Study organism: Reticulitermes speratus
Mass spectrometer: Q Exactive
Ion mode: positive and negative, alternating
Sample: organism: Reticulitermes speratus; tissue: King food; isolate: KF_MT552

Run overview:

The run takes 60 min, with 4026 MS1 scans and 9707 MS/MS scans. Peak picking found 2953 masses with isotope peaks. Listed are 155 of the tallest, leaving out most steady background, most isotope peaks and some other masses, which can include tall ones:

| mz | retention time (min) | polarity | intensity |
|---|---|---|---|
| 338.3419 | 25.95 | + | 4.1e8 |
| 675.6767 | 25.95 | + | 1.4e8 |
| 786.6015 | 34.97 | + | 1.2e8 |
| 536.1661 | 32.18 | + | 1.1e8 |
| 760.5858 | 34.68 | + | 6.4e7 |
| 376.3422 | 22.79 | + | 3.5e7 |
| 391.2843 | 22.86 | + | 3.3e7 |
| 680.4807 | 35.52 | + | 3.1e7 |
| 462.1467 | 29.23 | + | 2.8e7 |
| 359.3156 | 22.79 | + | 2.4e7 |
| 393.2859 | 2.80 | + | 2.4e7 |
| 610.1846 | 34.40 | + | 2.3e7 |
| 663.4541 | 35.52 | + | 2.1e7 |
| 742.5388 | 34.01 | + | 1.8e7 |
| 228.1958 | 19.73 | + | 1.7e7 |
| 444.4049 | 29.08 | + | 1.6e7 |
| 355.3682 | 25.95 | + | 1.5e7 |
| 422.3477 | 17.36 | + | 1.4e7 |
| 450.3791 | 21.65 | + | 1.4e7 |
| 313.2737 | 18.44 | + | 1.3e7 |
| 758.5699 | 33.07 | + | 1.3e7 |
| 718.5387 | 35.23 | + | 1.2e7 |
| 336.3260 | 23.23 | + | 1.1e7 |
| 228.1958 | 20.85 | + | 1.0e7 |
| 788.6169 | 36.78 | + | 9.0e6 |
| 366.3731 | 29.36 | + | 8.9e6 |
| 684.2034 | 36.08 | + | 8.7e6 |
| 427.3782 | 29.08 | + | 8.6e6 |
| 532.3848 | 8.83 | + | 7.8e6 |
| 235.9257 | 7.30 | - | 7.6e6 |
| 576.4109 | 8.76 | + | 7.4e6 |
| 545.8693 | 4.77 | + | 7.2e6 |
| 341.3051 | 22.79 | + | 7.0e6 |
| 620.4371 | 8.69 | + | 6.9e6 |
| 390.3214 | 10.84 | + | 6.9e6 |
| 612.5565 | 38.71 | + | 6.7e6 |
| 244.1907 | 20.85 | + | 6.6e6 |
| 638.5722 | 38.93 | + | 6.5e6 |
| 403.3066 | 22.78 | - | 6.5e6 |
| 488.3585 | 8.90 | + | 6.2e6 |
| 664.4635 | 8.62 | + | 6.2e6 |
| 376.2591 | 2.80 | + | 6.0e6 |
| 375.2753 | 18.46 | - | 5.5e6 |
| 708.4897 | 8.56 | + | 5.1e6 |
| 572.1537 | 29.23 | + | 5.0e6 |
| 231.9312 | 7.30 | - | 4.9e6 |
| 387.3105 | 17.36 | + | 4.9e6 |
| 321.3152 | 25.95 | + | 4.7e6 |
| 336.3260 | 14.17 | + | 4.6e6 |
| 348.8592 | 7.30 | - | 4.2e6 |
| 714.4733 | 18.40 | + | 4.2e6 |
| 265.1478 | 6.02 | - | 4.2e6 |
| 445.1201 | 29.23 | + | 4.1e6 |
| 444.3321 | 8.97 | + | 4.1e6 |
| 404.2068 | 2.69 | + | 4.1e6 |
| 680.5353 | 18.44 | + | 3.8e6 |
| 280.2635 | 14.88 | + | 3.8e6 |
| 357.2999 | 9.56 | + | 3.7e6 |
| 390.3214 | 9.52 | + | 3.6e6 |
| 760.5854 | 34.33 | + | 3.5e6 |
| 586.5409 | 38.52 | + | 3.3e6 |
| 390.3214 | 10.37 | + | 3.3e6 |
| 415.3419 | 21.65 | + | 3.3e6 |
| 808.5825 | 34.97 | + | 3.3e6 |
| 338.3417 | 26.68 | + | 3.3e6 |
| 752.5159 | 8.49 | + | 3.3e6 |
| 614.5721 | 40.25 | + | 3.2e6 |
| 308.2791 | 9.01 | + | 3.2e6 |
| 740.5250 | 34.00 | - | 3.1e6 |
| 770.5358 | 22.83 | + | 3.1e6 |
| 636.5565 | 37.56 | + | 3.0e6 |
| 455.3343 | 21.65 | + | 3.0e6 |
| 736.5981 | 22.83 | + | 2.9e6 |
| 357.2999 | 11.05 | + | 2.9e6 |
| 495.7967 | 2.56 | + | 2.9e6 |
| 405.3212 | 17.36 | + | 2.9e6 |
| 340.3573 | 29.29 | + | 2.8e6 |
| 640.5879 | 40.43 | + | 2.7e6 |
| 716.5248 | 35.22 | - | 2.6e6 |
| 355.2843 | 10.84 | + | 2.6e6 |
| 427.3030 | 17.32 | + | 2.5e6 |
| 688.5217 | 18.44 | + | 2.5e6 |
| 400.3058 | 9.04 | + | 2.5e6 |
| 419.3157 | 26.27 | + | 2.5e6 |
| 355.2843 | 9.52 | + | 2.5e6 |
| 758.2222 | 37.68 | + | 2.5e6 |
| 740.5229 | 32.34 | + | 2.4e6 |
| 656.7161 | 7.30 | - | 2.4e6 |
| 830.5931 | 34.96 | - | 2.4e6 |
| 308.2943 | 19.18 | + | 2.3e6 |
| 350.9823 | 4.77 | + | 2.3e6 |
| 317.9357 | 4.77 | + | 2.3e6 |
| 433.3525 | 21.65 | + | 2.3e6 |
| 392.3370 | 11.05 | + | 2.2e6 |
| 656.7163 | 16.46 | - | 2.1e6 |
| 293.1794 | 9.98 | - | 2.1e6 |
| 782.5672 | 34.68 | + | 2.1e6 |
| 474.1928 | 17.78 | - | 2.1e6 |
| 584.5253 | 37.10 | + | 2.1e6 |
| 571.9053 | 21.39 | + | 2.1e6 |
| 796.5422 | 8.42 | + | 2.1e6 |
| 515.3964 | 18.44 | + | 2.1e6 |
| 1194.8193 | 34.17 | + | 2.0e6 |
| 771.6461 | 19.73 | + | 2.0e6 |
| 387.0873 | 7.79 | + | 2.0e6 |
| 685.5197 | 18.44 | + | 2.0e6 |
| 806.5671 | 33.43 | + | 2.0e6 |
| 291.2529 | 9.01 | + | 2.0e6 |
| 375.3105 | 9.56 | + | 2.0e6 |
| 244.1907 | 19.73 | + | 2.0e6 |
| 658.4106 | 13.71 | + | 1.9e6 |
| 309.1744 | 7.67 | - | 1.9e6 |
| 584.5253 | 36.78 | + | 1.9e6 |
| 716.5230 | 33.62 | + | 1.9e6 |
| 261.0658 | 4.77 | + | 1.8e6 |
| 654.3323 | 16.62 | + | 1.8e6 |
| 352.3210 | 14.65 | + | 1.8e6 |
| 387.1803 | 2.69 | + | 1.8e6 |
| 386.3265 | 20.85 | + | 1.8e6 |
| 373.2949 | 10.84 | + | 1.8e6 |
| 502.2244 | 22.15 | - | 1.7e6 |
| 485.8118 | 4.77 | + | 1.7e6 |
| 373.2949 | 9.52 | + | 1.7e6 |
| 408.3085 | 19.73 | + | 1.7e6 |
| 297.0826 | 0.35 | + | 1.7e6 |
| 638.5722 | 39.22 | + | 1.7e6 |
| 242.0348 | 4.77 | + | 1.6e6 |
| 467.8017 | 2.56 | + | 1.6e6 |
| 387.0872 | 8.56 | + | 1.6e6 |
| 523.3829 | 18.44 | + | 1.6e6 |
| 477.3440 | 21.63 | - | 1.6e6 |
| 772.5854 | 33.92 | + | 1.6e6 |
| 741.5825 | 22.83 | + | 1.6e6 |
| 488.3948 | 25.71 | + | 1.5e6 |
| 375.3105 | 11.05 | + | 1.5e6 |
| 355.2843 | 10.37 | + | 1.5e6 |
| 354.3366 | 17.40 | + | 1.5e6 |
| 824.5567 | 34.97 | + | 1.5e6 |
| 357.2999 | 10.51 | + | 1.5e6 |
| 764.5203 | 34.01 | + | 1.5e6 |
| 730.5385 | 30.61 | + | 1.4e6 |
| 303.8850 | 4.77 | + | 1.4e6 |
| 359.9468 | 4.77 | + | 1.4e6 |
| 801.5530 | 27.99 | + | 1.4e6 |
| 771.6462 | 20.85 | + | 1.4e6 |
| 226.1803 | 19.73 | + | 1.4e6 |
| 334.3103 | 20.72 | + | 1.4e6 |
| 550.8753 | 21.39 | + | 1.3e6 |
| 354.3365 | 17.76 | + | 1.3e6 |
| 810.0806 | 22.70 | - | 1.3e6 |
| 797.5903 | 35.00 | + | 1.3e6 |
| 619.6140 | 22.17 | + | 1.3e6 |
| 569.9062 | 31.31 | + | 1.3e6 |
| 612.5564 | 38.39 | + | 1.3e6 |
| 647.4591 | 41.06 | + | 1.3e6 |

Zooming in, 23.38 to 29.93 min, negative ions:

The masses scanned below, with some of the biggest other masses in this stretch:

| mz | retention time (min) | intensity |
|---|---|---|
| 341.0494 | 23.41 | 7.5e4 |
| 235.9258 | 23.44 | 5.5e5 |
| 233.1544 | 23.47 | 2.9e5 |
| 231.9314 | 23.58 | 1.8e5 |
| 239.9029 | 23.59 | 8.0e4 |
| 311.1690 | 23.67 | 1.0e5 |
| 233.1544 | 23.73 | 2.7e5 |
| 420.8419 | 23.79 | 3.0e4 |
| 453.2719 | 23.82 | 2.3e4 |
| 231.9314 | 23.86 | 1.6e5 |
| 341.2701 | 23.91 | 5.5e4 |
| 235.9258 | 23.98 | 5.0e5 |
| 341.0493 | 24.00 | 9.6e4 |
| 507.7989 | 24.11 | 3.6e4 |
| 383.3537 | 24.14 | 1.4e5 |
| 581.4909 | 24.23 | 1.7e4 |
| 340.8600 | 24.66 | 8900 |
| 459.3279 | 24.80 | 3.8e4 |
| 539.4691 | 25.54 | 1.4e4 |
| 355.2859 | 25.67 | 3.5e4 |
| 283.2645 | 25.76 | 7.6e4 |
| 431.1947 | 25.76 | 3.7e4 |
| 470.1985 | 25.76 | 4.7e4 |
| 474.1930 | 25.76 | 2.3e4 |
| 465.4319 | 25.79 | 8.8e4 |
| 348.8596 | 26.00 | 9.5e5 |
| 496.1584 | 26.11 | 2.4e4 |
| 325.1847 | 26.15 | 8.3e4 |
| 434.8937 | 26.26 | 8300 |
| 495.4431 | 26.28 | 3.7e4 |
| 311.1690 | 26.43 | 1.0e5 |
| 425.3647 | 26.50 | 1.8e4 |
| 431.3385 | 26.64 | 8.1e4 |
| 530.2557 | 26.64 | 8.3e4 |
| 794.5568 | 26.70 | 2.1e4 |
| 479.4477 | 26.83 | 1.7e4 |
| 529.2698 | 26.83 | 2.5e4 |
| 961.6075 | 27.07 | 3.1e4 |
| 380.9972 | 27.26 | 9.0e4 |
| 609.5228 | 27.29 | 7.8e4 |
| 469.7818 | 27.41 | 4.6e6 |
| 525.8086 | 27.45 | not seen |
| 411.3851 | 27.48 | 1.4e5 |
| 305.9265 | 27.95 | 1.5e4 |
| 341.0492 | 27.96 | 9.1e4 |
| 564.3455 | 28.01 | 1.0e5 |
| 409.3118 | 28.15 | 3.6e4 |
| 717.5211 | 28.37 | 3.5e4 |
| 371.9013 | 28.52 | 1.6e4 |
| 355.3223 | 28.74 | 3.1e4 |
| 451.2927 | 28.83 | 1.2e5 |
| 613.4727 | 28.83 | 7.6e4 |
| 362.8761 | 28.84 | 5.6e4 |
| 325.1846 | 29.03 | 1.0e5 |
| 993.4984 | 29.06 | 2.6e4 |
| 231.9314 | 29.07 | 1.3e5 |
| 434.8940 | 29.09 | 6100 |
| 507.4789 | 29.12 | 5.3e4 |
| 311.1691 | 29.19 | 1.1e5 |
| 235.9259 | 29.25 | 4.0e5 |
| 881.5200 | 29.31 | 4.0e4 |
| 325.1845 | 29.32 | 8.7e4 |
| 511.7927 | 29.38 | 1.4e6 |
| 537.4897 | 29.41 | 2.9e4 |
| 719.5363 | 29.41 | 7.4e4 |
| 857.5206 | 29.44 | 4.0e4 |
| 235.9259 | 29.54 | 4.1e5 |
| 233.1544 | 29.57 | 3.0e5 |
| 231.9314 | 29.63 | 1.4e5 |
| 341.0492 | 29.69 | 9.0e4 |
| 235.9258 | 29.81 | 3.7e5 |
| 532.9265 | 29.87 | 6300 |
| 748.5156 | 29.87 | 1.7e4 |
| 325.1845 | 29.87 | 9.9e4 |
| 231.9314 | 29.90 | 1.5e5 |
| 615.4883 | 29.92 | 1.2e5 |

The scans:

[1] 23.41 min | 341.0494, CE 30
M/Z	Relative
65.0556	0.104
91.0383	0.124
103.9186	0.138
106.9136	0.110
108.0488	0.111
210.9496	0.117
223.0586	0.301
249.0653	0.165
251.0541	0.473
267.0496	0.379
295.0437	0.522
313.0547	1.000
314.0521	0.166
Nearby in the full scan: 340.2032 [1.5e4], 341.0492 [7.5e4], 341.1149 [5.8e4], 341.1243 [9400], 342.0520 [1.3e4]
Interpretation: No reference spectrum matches. Candidate ion formulas, none certain: C7H18O13P- 0.47; C18H13O5S- 0.15. Mass differences fit CO to 313.0547, CH2O2 to 295.0437, C2H2O3 to 267.0496.

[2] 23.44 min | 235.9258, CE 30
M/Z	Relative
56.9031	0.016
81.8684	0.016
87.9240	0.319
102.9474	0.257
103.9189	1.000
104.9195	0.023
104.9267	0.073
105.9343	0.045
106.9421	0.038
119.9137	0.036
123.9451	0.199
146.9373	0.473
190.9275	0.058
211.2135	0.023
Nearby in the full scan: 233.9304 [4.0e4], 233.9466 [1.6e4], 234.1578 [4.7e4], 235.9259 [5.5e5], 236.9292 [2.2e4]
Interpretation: Likely inorganic or metal-containing ion.

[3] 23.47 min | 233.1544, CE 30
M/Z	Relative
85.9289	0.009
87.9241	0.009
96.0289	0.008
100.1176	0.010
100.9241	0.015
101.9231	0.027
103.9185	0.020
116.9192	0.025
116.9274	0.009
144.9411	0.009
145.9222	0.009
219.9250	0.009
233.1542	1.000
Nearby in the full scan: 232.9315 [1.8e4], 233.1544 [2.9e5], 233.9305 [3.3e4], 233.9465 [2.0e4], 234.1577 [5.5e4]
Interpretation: Likely inorganic or metal-containing ion. This scan alone may not settle the call.

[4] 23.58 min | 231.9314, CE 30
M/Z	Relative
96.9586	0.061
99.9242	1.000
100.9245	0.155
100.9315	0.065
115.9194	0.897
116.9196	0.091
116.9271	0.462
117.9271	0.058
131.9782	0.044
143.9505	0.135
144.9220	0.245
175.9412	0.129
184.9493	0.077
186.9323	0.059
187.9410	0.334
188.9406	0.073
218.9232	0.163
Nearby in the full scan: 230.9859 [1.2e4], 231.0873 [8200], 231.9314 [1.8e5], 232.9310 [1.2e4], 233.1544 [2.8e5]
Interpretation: Likely inorganic or metal-containing ion.

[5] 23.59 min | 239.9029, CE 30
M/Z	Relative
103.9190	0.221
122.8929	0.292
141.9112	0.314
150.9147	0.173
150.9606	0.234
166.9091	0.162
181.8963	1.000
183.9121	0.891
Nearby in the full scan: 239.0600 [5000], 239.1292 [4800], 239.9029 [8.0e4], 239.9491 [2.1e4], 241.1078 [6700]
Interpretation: Likely inorganic or metal-containing ion.

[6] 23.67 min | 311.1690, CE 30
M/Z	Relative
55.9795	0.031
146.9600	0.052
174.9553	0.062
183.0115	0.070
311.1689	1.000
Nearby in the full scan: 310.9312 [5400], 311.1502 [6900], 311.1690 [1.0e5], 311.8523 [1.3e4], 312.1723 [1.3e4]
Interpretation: Ion formula probably C17H27O3S-. This spectrum alone may not be enough to confirm it.

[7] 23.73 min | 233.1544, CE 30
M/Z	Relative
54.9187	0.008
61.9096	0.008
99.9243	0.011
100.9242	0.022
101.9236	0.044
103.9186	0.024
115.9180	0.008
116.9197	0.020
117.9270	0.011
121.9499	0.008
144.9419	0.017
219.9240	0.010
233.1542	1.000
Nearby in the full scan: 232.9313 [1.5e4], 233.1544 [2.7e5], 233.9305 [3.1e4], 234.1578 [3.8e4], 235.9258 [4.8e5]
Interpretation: Likely inorganic or metal-containing ion.

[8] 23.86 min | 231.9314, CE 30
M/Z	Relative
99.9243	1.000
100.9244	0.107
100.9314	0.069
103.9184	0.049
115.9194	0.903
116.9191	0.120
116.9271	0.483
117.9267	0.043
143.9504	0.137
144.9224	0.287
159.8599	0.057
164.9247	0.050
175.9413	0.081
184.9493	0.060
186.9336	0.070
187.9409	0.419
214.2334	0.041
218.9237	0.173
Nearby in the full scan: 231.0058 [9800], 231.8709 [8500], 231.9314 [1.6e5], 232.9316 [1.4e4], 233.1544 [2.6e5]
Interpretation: Likely inorganic or metal-containing ion.

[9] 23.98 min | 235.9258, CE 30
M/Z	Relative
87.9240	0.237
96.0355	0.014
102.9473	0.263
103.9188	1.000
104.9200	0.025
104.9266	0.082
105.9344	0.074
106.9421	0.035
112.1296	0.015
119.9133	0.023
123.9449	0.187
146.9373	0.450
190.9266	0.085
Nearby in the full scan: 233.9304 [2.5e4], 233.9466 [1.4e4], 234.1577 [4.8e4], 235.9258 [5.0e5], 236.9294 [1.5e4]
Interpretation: Likely inorganic or metal-containing ion.

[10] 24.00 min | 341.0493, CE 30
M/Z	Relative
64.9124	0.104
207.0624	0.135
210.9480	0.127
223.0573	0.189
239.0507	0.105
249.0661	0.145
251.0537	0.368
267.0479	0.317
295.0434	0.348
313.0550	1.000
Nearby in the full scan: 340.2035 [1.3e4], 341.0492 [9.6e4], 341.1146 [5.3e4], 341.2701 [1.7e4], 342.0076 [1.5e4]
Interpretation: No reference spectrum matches. No confident formula. Mass differences fit CO to 313.0550, CH2O2 to 295.0434. The spectrum may be mixed.

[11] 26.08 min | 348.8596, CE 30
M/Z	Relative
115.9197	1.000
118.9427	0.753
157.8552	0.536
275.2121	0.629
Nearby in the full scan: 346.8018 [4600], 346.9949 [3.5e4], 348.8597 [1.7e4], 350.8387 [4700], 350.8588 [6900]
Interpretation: Likely inorganic or metal-containing ion.

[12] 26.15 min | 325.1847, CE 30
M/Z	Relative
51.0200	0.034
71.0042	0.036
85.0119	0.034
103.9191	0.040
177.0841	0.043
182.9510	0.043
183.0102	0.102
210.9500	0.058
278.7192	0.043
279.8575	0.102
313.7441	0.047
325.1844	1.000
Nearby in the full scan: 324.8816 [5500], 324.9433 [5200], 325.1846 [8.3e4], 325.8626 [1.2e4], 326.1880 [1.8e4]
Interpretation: Ion formula probably C18H29O3S-. This spectrum alone may not be enough to confirm it.

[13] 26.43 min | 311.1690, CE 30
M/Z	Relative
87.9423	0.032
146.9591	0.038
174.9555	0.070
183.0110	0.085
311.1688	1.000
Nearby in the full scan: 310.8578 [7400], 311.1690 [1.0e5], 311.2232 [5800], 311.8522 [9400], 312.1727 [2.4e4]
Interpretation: Ion formula probably C17H27O3S-. This spectrum alone may not be enough to confirm it.

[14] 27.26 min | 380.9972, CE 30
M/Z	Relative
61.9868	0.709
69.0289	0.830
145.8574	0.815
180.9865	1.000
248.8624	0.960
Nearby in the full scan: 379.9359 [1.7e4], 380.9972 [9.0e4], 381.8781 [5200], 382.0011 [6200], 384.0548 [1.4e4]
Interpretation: Likely inorganic or metal-containing ion.

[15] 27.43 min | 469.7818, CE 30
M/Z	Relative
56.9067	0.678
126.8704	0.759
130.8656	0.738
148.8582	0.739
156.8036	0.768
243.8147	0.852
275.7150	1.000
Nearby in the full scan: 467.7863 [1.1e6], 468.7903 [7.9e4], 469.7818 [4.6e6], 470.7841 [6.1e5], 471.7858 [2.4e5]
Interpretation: Likely inorganic or metal-containing ion.

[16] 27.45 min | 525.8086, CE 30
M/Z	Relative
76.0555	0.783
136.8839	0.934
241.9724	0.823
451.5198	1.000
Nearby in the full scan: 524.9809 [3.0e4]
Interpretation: Likely inorganic or metal-containing ion.

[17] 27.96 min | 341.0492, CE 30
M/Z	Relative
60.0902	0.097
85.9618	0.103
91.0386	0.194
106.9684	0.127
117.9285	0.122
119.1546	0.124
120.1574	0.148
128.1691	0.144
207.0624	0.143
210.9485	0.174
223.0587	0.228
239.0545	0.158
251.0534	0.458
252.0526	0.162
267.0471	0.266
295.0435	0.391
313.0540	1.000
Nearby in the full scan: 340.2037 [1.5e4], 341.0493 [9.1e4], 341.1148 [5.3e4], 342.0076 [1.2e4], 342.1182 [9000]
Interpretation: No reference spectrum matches. No confident formula. Mass differences fit CO to 313.0540, CH2O2 to 295.0435.

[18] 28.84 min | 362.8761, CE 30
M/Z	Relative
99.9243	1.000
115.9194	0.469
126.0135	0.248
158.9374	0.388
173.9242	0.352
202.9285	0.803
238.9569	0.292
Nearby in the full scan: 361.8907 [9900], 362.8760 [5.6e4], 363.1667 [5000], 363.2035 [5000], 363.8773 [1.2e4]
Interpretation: Likely inorganic or metal-containing ion.

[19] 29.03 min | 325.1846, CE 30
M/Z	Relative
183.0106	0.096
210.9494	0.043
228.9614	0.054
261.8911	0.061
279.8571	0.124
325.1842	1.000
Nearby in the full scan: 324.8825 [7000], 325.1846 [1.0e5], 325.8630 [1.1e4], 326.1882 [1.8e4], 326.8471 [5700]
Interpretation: Ion formula probably C18H29O3S-. This spectrum alone may not be enough to confirm it.

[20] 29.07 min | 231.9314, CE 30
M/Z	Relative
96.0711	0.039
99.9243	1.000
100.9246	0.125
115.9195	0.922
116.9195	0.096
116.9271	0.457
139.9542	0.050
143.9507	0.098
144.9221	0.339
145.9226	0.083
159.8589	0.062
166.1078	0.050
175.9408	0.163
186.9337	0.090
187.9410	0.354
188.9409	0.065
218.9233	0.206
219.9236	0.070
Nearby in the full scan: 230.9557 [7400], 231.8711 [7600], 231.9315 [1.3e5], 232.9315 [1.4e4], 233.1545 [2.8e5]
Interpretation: Likely inorganic or metal-containing ion.

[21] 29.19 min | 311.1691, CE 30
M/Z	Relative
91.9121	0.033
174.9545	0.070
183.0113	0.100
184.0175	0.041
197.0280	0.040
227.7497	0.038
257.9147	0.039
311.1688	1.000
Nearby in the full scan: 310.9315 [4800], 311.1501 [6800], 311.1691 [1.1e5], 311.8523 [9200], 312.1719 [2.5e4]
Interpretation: Ion formula probably C17H27O3S-. This spectrum alone may not be enough to confirm it.

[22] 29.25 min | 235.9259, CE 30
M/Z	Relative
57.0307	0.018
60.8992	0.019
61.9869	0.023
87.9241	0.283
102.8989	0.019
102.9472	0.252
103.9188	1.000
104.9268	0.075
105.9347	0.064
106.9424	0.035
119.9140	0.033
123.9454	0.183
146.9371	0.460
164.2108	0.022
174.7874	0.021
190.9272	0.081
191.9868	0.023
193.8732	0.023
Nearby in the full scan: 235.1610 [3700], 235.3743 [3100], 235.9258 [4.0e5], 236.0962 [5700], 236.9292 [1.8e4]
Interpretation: Likely inorganic or metal-containing ion.

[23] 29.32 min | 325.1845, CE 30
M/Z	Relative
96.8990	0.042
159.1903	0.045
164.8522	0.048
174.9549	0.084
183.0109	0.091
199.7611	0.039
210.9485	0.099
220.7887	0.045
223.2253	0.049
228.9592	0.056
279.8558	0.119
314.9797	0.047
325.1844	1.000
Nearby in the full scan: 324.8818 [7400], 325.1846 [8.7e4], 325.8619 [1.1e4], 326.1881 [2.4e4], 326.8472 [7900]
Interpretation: Ion formula probably C18H29O3S-. This spectrum alone may not be enough to confirm it.

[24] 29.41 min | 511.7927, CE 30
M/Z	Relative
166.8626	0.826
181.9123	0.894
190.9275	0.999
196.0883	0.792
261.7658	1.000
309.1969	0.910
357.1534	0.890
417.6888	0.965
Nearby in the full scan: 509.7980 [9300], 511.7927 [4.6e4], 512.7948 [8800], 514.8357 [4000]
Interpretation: Likely inorganic or metal-containing ion.

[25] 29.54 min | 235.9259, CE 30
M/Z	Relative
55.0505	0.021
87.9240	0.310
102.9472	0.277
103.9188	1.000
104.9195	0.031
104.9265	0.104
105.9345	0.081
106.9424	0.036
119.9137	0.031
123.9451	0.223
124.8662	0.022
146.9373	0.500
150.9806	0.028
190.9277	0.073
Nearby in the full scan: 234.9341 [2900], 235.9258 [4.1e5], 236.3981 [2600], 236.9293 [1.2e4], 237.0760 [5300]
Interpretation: Likely inorganic or metal-containing ion.

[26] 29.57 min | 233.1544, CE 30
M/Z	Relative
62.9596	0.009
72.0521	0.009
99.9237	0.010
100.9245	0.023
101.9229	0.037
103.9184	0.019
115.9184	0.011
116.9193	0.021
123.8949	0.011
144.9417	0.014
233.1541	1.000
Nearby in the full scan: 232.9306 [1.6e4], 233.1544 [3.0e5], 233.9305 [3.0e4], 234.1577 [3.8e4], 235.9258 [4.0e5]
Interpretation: Likely inorganic or metal-containing ion.

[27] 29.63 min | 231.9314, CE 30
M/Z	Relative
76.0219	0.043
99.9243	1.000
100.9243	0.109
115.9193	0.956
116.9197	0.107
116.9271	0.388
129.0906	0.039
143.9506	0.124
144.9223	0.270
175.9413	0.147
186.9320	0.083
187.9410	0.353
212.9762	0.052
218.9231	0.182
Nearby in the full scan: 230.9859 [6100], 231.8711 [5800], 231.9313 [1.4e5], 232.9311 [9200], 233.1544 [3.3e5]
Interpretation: Likely inorganic or metal-containing ion.

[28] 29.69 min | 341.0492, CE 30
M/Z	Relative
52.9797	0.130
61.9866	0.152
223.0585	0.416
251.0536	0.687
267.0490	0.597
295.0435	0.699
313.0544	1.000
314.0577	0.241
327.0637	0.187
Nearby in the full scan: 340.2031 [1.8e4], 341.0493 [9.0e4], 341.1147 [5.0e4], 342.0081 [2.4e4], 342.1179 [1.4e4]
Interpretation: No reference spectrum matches. No confident formula. Mass differences fit CO to 313.0544, CH2O2 to 295.0435, C2H2O3 to 267.0490.

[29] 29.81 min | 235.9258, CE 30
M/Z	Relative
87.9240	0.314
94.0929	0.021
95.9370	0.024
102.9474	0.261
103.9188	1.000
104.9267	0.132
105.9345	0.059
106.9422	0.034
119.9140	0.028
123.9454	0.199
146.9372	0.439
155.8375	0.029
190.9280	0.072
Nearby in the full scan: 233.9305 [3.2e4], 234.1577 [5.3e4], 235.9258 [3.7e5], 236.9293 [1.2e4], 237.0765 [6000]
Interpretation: Likely inorganic or metal-containing ion.

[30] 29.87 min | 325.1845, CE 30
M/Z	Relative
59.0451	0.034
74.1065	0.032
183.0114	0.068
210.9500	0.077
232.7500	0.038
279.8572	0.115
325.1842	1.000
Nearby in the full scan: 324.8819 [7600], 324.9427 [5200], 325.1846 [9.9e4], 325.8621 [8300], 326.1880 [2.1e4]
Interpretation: C18H29O3S-; most likely C18H30O3S as [M-H]-. No structure assigned.

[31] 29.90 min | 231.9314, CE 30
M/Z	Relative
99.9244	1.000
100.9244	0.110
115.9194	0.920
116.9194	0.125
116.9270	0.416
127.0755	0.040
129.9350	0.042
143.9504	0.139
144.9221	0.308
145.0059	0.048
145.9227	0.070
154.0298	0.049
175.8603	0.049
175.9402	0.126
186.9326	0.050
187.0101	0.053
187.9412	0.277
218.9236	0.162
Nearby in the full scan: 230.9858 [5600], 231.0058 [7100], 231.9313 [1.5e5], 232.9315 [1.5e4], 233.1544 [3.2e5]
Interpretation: Likely inorganic or metal-containing ion.

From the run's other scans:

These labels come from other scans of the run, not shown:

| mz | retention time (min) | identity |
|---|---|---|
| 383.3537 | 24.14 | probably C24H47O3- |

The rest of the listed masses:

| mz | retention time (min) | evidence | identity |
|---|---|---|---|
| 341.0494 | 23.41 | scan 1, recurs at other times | unlabelled (perhaps background, or a peak's tail) |
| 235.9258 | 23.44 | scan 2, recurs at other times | probably an inorganic or metal-containing ion (perhaps background, or a peak's tail) |
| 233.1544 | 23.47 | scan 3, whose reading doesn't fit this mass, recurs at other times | unlabelled (perhaps background, or a peak's tail) |
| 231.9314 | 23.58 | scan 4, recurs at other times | probably an inorganic or metal-containing ion (perhaps background, or a peak's tail) |
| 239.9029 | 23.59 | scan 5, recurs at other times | probably an inorganic or metal-containing ion (perhaps background, or a peak's tail) |
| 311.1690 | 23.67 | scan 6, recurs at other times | tentatively C17H27O3S- (perhaps background, or a peak's tail) |
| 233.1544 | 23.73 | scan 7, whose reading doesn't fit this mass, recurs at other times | unlabelled (perhaps background, or a peak's tail) |
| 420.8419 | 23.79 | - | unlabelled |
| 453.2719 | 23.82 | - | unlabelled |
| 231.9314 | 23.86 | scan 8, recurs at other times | probably an inorganic or metal-containing ion (perhaps background, or a peak's tail) |
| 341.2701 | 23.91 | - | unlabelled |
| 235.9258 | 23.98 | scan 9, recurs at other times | probably an inorganic or metal-containing ion (perhaps background, or a peak's tail) |
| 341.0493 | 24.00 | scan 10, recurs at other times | unlabelled (perhaps background, or a peak's tail) |
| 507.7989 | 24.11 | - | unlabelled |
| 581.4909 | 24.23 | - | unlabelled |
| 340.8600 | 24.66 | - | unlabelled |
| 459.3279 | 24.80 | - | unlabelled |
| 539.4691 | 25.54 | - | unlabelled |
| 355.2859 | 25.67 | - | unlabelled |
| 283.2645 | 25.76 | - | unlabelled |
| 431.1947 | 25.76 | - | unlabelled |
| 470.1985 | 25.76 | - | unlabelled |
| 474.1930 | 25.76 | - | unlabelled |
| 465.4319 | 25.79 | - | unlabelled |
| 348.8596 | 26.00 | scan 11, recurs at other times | probably an inorganic or metal-containing ion (perhaps background, or a peak's tail) |
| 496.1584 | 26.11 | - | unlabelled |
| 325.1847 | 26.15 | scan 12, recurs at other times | tentatively C18H29O3S- (perhaps background, or a peak's tail) |
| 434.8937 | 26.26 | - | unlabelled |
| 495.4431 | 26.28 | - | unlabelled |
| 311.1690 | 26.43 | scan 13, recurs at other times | tentatively C17H27O3S- (perhaps background, or a peak's tail) |
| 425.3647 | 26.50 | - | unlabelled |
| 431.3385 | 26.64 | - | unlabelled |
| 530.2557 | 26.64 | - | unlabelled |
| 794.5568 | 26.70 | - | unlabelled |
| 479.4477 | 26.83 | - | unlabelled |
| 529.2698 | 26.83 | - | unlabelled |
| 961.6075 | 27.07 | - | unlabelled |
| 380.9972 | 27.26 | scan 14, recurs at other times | probably an inorganic or metal-containing ion (perhaps background, or a peak's tail) |
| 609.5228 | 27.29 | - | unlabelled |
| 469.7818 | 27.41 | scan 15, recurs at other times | probably an inorganic or metal-containing ion (perhaps background, or a peak's tail) |
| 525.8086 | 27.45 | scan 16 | probably an inorganic or metal-containing ion (not in the survey scan, so doubtful) |
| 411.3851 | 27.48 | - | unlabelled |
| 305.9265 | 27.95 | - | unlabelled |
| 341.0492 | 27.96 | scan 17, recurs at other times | unlabelled (perhaps background, or a peak's tail) |
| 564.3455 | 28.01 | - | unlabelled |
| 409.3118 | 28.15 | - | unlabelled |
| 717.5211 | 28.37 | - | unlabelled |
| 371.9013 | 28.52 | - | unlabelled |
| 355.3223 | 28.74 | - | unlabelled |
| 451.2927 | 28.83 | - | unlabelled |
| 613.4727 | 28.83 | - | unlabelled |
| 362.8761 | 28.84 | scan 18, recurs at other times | probably an inorganic or metal-containing ion (perhaps background, or a peak's tail) |
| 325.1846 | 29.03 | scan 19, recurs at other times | tentatively C18H29O3S- (perhaps background, or a peak's tail) |
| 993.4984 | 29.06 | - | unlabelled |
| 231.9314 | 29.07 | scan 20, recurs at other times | probably an inorganic or metal-containing ion (perhaps background, or a peak's tail) |
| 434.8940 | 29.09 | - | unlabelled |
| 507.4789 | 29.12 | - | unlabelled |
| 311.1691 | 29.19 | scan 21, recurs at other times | tentatively C17H27O3S- (perhaps background, or a peak's tail) |
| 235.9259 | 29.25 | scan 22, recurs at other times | probably an inorganic or metal-containing ion (perhaps background, or a peak's tail) |
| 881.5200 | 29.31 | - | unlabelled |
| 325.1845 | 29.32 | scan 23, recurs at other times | tentatively C18H29O3S- (perhaps background, or a peak's tail) |
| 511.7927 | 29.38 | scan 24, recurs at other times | probably an inorganic or metal-containing ion (perhaps background, or a peak's tail) |
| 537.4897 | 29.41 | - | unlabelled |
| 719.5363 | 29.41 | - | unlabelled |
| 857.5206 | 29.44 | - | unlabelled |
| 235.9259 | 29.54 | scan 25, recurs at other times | probably an inorganic or metal-containing ion (perhaps background, or a peak's tail) |
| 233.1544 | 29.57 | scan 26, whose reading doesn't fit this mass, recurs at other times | unlabelled (perhaps background, or a peak's tail) |
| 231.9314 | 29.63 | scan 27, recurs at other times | probably an inorganic or metal-containing ion (perhaps background, or a peak's tail) |
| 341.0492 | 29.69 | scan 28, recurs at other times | unlabelled (perhaps background, or a peak's tail) |
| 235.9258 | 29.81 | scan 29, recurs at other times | probably an inorganic or metal-containing ion (perhaps background, or a peak's tail) |
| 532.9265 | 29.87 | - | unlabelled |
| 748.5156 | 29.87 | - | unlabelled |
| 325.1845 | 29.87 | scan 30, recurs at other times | probably C18H30O3S [M-H]- (perhaps background, or a peak's tail) |
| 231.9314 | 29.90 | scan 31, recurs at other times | probably an inorganic or metal-containing ion (perhaps background, or a peak's tail) |
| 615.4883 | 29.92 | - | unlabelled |